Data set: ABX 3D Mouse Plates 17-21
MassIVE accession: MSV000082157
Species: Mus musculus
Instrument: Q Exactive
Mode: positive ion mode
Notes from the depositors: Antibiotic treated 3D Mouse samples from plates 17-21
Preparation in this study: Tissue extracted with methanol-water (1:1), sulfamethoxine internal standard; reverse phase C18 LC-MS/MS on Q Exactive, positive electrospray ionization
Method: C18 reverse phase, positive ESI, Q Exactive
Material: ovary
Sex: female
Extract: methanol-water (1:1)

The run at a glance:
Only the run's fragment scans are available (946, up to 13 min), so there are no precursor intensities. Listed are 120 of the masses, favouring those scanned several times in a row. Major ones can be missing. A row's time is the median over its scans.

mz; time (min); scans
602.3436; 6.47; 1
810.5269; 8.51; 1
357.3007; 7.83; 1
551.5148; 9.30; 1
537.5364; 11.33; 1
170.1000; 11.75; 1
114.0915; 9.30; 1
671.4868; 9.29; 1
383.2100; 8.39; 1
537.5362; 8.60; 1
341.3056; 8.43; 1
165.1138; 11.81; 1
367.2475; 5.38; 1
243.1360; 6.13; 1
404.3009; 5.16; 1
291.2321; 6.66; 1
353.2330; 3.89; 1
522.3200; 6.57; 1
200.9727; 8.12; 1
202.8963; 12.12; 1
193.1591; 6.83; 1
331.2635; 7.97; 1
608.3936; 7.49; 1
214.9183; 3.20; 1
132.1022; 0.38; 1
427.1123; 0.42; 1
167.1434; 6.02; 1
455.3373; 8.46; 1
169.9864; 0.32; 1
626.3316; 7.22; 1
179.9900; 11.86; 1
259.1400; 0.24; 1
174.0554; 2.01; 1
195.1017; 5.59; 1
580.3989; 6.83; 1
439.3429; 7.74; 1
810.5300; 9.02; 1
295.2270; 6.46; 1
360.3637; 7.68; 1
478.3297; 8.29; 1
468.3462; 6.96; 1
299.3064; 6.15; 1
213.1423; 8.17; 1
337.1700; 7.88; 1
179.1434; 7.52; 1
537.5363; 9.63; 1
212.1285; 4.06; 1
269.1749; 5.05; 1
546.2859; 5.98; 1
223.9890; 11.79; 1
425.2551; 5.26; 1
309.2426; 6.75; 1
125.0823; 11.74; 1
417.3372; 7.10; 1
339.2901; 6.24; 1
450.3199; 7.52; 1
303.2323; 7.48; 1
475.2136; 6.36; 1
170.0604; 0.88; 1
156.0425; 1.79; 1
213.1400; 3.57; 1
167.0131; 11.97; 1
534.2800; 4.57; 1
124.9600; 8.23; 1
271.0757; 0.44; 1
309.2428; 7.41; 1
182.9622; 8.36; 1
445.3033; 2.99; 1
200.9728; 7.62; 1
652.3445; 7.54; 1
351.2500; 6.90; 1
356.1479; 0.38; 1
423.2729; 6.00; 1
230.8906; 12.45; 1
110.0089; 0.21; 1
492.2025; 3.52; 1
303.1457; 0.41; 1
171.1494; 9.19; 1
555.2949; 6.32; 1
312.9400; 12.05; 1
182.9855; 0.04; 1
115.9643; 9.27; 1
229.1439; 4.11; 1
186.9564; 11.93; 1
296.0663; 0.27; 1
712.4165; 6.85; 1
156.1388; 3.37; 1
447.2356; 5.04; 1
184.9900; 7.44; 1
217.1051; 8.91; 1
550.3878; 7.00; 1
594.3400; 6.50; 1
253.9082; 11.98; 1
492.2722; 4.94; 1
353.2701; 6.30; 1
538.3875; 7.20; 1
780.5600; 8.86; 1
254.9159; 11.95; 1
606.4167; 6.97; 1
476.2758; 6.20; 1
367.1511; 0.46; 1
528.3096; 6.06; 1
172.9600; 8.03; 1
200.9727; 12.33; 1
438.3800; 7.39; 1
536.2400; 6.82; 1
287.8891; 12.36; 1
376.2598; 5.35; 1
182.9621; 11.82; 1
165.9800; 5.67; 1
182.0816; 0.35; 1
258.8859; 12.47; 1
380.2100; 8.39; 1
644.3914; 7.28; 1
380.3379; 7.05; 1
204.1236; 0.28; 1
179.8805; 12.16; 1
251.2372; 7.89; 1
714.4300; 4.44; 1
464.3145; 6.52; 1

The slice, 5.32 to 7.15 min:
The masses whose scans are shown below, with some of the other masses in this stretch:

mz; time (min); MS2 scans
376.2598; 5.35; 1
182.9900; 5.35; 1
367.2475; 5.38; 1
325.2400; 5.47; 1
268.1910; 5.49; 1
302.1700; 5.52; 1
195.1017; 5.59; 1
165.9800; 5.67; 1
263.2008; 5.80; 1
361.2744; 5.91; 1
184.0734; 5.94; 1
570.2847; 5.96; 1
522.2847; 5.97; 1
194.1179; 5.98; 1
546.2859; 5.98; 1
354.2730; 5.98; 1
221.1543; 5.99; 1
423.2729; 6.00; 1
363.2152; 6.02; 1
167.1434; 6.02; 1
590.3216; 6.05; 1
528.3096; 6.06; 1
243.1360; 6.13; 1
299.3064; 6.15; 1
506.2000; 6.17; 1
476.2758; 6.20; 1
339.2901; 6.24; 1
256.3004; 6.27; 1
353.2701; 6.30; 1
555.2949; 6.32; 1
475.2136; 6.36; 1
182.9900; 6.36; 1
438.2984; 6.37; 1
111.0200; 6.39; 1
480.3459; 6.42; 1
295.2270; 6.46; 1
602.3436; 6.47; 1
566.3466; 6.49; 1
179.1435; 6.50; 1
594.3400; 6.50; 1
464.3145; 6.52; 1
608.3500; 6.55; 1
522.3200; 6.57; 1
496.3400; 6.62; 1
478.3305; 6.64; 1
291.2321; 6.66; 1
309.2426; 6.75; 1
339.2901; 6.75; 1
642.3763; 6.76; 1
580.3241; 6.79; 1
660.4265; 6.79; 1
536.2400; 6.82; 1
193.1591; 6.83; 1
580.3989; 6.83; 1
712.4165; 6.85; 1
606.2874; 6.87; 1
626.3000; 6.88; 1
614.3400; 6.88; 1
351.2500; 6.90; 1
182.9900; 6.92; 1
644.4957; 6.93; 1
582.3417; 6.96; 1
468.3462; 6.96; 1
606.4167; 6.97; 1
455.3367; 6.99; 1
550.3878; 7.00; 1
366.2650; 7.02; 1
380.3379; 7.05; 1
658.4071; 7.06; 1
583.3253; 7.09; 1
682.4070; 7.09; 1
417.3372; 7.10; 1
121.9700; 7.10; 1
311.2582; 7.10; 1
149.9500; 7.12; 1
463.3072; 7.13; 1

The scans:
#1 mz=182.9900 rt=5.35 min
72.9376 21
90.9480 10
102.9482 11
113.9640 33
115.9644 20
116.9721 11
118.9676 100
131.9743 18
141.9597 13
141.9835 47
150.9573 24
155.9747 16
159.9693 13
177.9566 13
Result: Likely inorganic or metal-containing ion.

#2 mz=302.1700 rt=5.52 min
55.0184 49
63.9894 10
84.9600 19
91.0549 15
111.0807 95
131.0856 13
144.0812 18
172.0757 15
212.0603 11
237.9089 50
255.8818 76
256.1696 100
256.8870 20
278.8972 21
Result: Low-mass fragments fit 144.0812 C10H10N+, 131.0856 C10H11+, 111.0807 C7H11O+, 91.0549 C7H7+, 55.0184 C3H3O+.

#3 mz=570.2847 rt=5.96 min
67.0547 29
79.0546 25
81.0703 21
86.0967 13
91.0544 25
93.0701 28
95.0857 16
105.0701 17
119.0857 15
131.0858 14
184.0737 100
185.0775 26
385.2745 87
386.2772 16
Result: A weak lead: LPS 22:6, C28H44NO9P, [M+H]+. A better scan would help confirm this.
Peaks: 385.2745 C25H37O3+; 184.0737 C5H15NO4P+; 131.0858 C10H11+; 119.0857 C9H11+; 105.0701 C8H9+; 95.0857 C7H11+; 93.0701 C7H9+; 91.0544 C7H7+; 86.0967 C5H12N+; 81.0703 C6H9+; 79.0546 C6H7+; 67.0547 C5H7+

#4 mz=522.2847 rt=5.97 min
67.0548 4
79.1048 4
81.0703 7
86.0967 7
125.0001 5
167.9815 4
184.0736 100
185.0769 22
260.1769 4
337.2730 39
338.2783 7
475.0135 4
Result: Ion C24H45NO9P+, likely [M+H]+ of C24H44NO9P; structure open. A better scan would help confirm this.
Peaks: 184.0736 C5H15NO4P+; 125.0001 C2H6O4P+; 86.0967 C5H12N+; 81.0703 C6H9+

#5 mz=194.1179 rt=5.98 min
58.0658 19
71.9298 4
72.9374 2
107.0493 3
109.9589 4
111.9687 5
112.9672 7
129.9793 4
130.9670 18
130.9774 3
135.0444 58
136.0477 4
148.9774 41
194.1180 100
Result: [M]+ of C11H16NO2; best candidate, uncertain: (4-carboxyphenyl)methyl-trimethylazanium, C[N+](C)(C)Cc1ccc(C(=O)O)cc1.
Possible structures for C11H16NO2 [M]+ (probability): (4-carboxyphenyl)methyl-trimethylazanium, C[N+](C)(C)Cc1ccc(C(=O)O)cc1: 0.52; none of these: 0.48
Peaks: 194.1180 C11H16NO2+ (precursor); 135.0444 C8H7O2+ (loss of C3H9N); 107.0493 C7H7O+ (loss of C4H9NO); 58.0658 C3H8N+

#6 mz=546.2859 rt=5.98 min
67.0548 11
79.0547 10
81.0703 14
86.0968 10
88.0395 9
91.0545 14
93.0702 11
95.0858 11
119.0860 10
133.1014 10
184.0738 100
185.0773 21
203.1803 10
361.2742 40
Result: Candidate ion formulas, none certain: C25H44N3O8S+, score 0.41. Low-mass fragments fit 133.1014 C10H13+, 119.0860 C9H11+, 95.0858 C7H11+, 93.0702 C7H9+, 91.0545 C7H7+, 88.0395 C3H6NO2+, 86.0968 C5H12N+, 81.0703 C6H9+, 79.0547 C6H7+, 67.0548 C5H7+.

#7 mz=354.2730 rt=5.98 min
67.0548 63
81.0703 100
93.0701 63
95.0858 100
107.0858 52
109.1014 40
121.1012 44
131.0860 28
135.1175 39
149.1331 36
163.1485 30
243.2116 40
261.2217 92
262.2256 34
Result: Best ion formula, uncertain: C21H37O4+. What was isolated is the M+1 isotope of that ion.

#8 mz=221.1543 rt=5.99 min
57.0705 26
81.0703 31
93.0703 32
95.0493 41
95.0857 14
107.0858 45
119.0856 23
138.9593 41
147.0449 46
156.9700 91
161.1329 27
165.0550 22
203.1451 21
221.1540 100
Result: Best ion formula, uncertain: C14H21O2+.
Peaks: 221.1540 C14H21O2+ (precursor); 161.1329 C12H17+ (loss of C2H4O2); 119.0856 C9H11+; 107.0858 C8H11+; 95.0857 C7H11+; 95.0493 C6H7O+; 93.0703 C7H9+; 81.0703 C6H9+; 57.0705 C4H9+

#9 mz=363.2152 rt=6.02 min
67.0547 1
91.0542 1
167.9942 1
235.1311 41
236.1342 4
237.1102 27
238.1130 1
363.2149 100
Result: Ion C19H32NaO5+, likely [M+Na]+ of C19H32O5; structure open.
Peaks: 363.2149 C19H32NaO5+ (precursor); 237.1102 C11H18NaO4+; 235.1311 C12H20NaO3+

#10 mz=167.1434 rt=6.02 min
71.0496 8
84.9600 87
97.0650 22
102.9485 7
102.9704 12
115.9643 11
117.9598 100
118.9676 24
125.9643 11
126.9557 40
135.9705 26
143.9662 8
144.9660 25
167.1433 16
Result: Best ion formula, uncertain: C11H19O+. Much of the strong signal is not assigned to this ion.

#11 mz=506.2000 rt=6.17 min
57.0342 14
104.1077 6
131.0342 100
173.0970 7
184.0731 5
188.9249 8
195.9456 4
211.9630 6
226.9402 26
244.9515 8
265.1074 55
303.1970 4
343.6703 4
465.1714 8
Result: Low-mass fragments fit 131.0342 C5H7O4+, 104.1077 C5H14NO+, 57.0342 C3H5O+.

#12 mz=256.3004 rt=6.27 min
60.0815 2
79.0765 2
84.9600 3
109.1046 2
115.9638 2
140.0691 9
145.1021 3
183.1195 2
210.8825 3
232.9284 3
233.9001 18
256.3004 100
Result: Best ion formula, uncertain: C17H38N+.

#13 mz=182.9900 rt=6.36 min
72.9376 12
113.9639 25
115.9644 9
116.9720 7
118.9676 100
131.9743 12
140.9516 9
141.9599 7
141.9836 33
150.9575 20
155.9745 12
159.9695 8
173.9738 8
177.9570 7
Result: Likely inorganic or metal-containing ion.

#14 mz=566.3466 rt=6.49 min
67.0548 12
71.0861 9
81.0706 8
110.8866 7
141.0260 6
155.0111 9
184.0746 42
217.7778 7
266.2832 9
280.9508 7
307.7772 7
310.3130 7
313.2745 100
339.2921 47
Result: A weak lead: PE 22:1;O, C27H52NO9P, [M+H]+. A better scan would help confirm this.
Peaks: 339.2921 C24H37N+•; 313.2745 C19H37O3+; 184.0746 C5H15NO4P+; 155.0111 C3H8O5P+; 81.0706 C6H9+; 71.0861 C5H11+; 67.0548 C5H7+

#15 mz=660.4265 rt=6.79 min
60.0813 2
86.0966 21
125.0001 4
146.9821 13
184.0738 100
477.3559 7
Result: Best ion formula, uncertain: C34H63NO9P+.
Peaks: 184.0738 C5H15NO4P+; 125.0001 C2H6O4P+; 86.0966 C5H12N+

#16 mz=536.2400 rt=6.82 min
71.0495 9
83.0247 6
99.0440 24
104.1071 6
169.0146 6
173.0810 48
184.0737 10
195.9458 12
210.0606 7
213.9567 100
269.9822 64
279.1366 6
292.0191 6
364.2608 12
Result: Low-mass fragments fit 104.1071 C5H14NO+, 99.0440 C5H7O2+, 83.0247 C3H3N2O+, 71.0495 C4H7O+.

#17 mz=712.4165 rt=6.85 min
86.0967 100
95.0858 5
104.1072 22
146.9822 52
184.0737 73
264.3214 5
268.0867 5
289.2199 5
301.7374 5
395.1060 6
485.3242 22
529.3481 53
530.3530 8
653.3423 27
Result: Best ion formula, uncertain: C35H64NNaO10P+.
Peaks: 653.3423 C32H55NaO10P+ (loss of C3H9N); 146.9822 C2H5NaO4P+; 104.1072 C5H14NO+; 95.0858 C7H11+; 86.0967 C5H12N+

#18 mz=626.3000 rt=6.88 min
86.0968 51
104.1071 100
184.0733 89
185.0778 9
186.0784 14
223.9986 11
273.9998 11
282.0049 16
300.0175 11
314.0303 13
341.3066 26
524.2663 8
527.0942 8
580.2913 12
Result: Low-mass fragments fit 104.1071 C5H14NO+, 86.0968 C5H12N+. Commonly read as 104.1071 (choline), though other structures fit.

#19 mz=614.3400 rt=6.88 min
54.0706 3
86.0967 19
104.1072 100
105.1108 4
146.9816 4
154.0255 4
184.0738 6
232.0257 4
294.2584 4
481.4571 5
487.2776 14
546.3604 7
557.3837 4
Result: Low-mass fragments fit 104.1072 C5H14NO+, 86.0967 C5H12N+. Commonly read as 104.1072 (choline), though other structures fit.

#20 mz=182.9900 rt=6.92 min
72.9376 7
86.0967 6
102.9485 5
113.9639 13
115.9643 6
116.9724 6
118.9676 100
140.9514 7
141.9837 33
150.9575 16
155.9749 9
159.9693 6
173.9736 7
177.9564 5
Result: Likely inorganic or metal-containing ion.

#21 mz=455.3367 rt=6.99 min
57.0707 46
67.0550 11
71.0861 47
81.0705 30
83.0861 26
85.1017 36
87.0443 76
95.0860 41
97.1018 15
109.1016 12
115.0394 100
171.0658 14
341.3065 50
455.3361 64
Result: Best ion formula, uncertain: C26H47O6+.
Peaks: 455.3361 C26H47O6+ (precursor); 341.3065 C21H41O3+; 171.0658 C8H11O4+; 115.0394 C5H7O3+; 109.1016 C8H13+; 97.1018 C7H13+; 95.0860 C7H11+; 87.0443 C4H7O2+; 85.1017 C6H13+; 83.0861 C6H11+; 81.0705 C6H9+; 71.0861 C5H11+; 67.0550 C5H7+; 57.0707 C4H9+

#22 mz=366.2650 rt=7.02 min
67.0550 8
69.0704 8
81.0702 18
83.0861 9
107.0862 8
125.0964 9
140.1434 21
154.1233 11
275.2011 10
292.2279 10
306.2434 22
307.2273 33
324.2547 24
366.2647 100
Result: Composition C21H36NO4+; not identified further.
Peaks: 366.2647 C21H36NO4+ (precursor); 324.2547 C19H34NO3+ (loss of C2H2O); 307.2273 C19H31O3+ (loss of C2H5NO); 306.2434 C19H32NO2+ (loss of C2H4O2); 292.2279 C18H30NO2+ (loss of C3H6O2); 275.2011 C18H27O2+ (loss of C3H9NO2); 154.1233 C9H16NO+; 140.1434 C9H18N+; 125.0964 C8H13O+; 107.0862 C8H11+; 83.0861 C6H11+; 81.0702 C6H9+; 69.0704 C5H9+; 67.0550 C5H7+

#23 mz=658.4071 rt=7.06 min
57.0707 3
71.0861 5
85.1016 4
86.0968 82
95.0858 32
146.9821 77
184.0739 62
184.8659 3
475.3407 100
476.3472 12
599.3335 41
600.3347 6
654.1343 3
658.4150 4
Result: Candidate ion formulas, none certain: C32H62NNaO9P+, score 0.21. Losses from the precursor: C3H9N to 599.3335. Low-mass fragments fit 95.0858 C7H11+, 86.0968 C5H12N+, 71.0861 C5H11+.

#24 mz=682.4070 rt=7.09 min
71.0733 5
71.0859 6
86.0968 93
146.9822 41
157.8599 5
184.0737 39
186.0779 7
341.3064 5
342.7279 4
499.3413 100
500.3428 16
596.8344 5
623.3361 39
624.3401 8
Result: Ion C34H62NNaO9P+, likely [M+Na]+ of C34H62NO9P; structure open. Class: Glycerophospholipids.
Peaks: 341.3064 C21H41O3+; 146.9822 C2H5NaO4P+; 86.0968 C5H12N+; 71.0859 C5H11+

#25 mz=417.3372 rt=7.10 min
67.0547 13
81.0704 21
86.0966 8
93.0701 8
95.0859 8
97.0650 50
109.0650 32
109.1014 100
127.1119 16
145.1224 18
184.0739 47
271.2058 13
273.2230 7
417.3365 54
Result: Low-mass fragments fit 145.1224 C8H17O2+, 127.1119 C8H15O+, 109.1014 C8H13+, 109.0650 C7H9O+, 97.0650 C6H9O+, 95.0859 C7H11+, 93.0701 C7H9+, 86.0966 C5H12N+, 81.0704 C6H9+, 67.0547 C5H7+.

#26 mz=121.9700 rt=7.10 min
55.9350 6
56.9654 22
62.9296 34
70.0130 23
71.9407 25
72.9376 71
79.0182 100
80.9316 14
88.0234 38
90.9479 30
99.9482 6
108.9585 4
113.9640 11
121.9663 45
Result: Likely inorganic or metal-containing ion.

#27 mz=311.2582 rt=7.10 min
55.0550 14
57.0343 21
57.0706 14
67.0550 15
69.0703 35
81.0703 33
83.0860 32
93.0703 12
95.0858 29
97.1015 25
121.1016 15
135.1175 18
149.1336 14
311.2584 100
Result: Ion C19H35O3+, likely [M+H-H2O]+ of C19H36O4; structure open.
Peaks: 311.2584 C19H35O3+ (precursor); 149.1336 C11H17+; 135.1175 C10H15+; 121.1016 C9H13+; 97.1015 C7H13+; 95.0858 C7H11+; 93.0703 C7H9+; 83.0860 C6H11+; 81.0703 C6H9+; 69.0703 C5H9+; 67.0550 C5H7+; 57.0706 C4H9+; 57.0343 C3H5O+; 55.0550 C4H7+

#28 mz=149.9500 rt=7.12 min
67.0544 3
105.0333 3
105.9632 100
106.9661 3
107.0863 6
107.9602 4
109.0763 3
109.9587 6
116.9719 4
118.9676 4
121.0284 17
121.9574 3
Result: Likely inorganic or metal-containing ion.

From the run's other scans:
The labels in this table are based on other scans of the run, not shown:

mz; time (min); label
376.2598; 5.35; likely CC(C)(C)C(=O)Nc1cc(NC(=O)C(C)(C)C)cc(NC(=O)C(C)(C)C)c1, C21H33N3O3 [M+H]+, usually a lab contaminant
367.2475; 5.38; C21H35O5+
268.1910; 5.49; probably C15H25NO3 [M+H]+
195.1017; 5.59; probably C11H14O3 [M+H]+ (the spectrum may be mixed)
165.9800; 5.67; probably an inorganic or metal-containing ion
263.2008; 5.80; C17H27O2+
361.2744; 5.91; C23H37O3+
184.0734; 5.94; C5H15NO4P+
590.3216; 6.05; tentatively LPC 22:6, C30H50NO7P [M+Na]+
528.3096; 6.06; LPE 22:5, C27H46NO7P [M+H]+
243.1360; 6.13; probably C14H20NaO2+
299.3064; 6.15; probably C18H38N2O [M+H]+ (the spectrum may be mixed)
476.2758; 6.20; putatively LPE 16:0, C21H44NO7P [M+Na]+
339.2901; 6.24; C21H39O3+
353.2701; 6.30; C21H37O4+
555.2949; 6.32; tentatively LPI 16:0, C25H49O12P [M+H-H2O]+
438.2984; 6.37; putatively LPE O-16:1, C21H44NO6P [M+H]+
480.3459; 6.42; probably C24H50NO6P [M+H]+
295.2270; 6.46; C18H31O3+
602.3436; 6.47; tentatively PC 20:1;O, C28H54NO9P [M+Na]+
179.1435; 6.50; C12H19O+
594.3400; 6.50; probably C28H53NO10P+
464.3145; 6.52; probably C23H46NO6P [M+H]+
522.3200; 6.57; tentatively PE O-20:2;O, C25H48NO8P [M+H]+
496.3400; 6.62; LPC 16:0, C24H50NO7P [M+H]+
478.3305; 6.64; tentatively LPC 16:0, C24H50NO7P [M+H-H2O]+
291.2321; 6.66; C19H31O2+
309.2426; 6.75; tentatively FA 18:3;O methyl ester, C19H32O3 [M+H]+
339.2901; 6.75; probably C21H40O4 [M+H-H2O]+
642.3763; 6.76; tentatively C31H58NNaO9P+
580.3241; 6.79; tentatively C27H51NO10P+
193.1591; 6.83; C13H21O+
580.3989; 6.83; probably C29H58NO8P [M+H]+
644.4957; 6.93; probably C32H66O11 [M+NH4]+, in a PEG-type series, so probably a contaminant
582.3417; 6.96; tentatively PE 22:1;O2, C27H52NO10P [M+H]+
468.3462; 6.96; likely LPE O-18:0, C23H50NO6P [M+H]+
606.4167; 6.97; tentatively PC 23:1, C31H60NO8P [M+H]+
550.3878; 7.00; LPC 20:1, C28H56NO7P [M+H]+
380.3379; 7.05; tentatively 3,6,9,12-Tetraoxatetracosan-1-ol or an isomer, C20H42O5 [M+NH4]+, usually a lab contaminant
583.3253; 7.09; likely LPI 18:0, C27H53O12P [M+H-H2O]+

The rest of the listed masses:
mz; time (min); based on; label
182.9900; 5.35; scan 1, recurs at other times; probably an inorganic or metal-containing ion (perhaps background, or a peak's tail)
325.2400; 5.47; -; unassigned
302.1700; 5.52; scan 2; unassigned
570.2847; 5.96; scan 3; tentatively LPS 22:6, C28H44NO9P [M+H]+
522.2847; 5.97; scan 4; probably C24H44NO9P [M+H]+
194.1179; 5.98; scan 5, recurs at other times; tentatively (4-carboxyphenyl)methyl-trimethylazanium, C11H16NO2 [M]+, usually a lab contaminant (perhaps background, or a peak's tail)
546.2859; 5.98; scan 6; unassigned
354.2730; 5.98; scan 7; perhaps an isotope peak of C21H37O4+
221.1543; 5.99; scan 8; tentatively C14H21O2+
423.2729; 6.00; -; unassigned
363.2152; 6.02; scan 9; probably C19H32O5 [M+Na]+
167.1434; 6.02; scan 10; tentatively C11H19O+ (the spectrum may be mixed)
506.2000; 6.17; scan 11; unassigned
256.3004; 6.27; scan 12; tentatively C17H38N+
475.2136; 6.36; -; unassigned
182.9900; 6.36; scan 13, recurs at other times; probably an inorganic or metal-containing ion (perhaps background, or a peak's tail)
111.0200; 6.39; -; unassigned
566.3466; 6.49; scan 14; tentatively PE 22:1;O, C27H52NO9P [M+H]+
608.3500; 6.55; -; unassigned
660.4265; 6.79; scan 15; tentatively C34H63NO9P+
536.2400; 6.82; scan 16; unassigned
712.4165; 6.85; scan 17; tentatively C35H64NNaO10P+
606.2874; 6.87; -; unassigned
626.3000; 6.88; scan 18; unassigned
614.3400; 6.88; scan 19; unassigned
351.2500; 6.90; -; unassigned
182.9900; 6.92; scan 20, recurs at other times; probably an inorganic or metal-containing ion (perhaps background, or a peak's tail)
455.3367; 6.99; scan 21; tentatively C26H47O6+
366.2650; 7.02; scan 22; C21H36NO4+
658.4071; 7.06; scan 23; unassigned
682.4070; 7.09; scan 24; probably C34H62NO9P [M+Na]+
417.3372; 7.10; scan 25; unassigned
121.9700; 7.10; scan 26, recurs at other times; probably an inorganic or metal-containing ion (perhaps background, or a peak's tail)
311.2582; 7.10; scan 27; probably C19H36O4 [M+H-H2O]+
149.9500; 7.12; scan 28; probably an inorganic or metal-containing ion
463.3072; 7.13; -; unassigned